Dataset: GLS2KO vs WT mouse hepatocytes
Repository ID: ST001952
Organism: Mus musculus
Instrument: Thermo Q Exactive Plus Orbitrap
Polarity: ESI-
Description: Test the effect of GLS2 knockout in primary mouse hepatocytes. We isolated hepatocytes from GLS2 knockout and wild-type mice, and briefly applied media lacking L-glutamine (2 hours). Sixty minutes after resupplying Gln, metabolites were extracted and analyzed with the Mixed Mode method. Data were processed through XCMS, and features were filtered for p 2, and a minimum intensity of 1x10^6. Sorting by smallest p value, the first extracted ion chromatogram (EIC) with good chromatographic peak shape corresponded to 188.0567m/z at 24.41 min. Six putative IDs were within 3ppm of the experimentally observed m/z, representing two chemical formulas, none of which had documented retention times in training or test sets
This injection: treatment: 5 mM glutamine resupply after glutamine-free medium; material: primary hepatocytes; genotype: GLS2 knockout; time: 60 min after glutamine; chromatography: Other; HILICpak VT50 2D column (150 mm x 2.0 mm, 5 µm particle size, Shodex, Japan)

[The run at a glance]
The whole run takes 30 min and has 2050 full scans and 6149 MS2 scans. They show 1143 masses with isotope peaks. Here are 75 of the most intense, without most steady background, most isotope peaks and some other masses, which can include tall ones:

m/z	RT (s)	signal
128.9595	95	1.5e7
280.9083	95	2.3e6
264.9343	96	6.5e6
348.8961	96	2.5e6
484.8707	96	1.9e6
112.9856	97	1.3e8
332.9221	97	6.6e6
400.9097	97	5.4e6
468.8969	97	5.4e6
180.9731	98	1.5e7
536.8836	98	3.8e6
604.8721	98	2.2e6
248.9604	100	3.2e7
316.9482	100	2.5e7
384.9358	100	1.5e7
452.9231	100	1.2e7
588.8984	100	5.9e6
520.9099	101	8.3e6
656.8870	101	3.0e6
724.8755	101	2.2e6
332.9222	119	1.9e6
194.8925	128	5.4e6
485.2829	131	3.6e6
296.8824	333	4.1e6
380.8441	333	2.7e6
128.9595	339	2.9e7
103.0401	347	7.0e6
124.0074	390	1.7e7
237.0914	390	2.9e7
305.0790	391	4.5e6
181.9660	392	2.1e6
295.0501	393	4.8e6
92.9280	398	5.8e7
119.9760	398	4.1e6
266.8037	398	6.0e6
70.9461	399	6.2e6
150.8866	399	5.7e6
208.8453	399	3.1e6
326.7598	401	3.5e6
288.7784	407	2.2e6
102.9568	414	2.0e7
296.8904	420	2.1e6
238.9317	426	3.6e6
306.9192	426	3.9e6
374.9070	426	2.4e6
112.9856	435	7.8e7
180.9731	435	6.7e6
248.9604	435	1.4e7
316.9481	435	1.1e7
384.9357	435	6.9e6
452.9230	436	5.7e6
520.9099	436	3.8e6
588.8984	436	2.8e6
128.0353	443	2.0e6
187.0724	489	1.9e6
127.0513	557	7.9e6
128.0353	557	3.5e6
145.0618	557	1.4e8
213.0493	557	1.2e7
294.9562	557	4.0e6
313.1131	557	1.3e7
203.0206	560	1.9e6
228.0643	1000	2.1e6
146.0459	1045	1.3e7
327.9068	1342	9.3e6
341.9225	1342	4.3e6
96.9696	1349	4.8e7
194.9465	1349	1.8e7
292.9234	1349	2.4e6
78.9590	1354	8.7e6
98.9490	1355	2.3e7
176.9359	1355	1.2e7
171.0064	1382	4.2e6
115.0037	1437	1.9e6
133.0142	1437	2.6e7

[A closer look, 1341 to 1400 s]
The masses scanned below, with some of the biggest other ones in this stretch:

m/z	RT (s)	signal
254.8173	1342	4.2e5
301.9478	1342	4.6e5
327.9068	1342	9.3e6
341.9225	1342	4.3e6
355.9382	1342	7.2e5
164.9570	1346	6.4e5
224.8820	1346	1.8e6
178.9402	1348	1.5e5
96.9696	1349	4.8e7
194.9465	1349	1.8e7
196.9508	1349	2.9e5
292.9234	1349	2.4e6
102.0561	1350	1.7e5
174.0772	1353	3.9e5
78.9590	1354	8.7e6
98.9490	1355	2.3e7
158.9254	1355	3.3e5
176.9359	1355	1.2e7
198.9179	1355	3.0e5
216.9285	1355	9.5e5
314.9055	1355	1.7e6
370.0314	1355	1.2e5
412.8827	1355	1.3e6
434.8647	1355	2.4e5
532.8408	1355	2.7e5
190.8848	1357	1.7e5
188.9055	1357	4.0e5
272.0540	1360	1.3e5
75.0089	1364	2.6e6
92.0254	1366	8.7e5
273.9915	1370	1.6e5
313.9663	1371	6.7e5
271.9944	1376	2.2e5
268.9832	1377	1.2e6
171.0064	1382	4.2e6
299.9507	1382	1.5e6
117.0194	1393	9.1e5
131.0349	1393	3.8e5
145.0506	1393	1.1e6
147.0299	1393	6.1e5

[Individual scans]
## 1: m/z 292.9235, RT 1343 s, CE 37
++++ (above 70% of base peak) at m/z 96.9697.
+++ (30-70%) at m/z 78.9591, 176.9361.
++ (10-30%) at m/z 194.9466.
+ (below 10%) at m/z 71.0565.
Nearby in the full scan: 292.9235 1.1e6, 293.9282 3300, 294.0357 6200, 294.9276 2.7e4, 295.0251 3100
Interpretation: Reads as inorganic or metal-containing ion.

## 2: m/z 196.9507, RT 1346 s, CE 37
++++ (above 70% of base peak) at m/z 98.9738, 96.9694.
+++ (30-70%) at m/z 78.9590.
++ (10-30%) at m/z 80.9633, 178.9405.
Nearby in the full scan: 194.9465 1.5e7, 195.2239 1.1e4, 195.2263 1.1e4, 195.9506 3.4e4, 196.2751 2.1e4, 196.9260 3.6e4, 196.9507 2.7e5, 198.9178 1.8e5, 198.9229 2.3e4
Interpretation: Reads as inorganic or metal-containing ion.

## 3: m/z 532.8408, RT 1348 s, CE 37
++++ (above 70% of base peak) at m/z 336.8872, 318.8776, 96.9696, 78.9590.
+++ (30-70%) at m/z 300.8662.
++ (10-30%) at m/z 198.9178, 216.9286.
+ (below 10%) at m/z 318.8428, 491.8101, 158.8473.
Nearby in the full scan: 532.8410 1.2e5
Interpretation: Reads as inorganic or metal-containing ion.

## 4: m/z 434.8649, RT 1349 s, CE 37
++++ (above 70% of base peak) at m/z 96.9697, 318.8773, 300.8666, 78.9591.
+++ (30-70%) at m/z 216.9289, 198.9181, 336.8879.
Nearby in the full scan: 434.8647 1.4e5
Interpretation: Reads as inorganic or metal-containing ion.

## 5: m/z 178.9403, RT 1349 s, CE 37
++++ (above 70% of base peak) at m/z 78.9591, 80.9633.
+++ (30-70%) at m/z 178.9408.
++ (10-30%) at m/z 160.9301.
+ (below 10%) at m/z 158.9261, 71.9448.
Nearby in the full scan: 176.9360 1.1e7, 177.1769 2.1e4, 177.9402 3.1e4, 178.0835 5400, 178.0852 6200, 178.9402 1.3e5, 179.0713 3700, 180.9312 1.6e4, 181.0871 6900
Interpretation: Reads as inorganic or metal-containing ion.

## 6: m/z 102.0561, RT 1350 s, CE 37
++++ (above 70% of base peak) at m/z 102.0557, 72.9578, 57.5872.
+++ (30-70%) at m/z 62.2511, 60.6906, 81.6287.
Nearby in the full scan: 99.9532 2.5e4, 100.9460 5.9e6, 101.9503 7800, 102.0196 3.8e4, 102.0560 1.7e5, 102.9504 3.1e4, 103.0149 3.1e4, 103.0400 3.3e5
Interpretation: The ion is C4H8NO2-. Possibly formed in the source. Much of the strong signal is not assigned to this ion.

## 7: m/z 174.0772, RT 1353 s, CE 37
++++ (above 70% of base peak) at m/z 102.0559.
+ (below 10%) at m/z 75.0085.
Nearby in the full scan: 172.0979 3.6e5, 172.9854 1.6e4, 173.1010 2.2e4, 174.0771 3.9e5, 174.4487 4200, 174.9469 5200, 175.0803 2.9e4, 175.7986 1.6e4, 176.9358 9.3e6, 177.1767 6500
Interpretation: Likely formula C7H13NO4 ([M-H]-, ion C7H12NO4-).
Peaks:
m/z 75.0085 C2H3O3- (loss of C5H9NO)
m/z 102.0559 C4H8NO2- (loss of C3H4O2)

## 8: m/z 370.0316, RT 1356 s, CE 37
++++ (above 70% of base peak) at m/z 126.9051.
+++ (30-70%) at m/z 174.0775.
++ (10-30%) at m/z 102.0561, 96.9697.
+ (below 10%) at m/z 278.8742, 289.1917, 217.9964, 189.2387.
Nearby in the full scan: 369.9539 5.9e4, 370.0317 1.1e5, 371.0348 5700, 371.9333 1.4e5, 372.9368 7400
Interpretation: No formula scored well. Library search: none.

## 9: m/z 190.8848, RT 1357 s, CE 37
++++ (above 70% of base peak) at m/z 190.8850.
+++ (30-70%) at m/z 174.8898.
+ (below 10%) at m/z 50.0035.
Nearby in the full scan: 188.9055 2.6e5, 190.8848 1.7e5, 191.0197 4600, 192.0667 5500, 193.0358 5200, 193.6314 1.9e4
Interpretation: Reads as inorganic or metal-containing ion.

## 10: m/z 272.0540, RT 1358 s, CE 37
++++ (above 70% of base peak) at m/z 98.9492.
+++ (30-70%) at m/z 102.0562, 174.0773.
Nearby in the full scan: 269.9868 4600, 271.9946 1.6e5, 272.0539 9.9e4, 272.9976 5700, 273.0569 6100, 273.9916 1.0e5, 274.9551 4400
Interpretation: Neutral losses: H3PO4 to 174.0773. No formula scored well. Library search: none. The spectrum may be mixed.

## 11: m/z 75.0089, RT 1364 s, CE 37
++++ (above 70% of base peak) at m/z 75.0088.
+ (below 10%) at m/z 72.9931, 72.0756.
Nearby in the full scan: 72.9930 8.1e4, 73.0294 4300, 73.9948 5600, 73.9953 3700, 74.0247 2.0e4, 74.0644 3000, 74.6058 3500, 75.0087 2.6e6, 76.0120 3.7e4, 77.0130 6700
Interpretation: Likely formula C2H4O3 ([M-H]-, ion C2H3O3-).

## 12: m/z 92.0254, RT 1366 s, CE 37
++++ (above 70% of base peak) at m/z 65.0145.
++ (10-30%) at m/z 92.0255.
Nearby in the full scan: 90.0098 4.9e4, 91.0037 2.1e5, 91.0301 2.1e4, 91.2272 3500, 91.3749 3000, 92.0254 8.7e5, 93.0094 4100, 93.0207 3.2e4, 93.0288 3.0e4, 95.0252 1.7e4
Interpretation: Likely formula C4H3N3 ([M-H]-, ion C4H2N3-).
Possible structures for C4H3N3 [M-H]- (probability):
2-(aminomethylidene)propanedinitrile, N#CC(C#N)=CN: 29%
2-aminobut-2-enedinitrile, N#CC=C(N)C#N: 5%
1H-pyrazole-4-carbonitrile, N#Cc1cn[nH]c1: 4%
not listed: 62%
Peaks:
m/z 65.0145 C3HN2- (loss of HCN)
m/z 92.0255 precursor

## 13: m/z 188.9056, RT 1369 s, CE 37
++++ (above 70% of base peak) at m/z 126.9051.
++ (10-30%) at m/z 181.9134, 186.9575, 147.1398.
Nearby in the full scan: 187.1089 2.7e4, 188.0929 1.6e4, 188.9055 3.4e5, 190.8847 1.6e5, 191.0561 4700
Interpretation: Reads as inorganic or metal-containing ion.

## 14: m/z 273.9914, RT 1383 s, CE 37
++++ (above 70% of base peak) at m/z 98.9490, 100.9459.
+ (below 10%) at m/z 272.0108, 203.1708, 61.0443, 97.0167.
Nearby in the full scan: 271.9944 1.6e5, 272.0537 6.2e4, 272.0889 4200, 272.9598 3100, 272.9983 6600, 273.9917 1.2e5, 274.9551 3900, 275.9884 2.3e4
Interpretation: Reads as inorganic or metal-containing ion.

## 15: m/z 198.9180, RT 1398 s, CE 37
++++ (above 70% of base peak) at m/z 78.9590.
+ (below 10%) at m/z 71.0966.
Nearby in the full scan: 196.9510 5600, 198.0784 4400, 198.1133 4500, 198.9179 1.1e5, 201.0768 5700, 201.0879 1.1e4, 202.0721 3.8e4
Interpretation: Reads as inorganic or metal-containing ion.

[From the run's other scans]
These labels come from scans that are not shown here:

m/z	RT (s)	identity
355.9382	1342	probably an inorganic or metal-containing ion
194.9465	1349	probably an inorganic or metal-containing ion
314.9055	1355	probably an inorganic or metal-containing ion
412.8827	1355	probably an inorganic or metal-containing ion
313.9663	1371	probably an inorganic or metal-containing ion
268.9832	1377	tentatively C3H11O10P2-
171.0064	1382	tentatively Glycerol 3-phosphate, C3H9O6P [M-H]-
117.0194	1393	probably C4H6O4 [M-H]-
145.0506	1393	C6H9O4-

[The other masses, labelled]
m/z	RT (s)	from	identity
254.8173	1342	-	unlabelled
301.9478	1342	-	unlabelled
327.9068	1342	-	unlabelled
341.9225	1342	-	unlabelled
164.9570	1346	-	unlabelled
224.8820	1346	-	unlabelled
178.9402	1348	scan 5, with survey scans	probably an isotope peak of 176.9359
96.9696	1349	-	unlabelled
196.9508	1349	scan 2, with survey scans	probably an isotope peak of 194.9465
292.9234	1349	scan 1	probably an inorganic or metal-containing ion
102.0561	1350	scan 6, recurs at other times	probably C4H8NO2- (the spectrum may be mixed) (perhaps background, or a peak's tail)
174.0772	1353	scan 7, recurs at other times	probably C7H13NO4 [M-H]- (perhaps background, or a peak's tail)
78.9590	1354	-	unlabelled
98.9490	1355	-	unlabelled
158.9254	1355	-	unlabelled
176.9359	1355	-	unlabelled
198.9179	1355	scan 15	probably an inorganic or metal-containing ion
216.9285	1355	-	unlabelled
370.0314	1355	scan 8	unlabelled
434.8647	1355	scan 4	probably an inorganic or metal-containing ion
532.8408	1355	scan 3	probably an inorganic or metal-containing ion
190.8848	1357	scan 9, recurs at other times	probably an inorganic or metal-containing ion (perhaps background, or a peak's tail)
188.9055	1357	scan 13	probably an inorganic or metal-containing ion
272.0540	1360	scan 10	unlabelled
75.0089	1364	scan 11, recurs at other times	probably C2H4O3 [M-H]- (perhaps background, or a peak's tail)
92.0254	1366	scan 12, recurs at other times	probably C4H3N3 [M-H]- (perhaps background, or a peak's tail)
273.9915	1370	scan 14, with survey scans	probably an isotope peak of 271.9944
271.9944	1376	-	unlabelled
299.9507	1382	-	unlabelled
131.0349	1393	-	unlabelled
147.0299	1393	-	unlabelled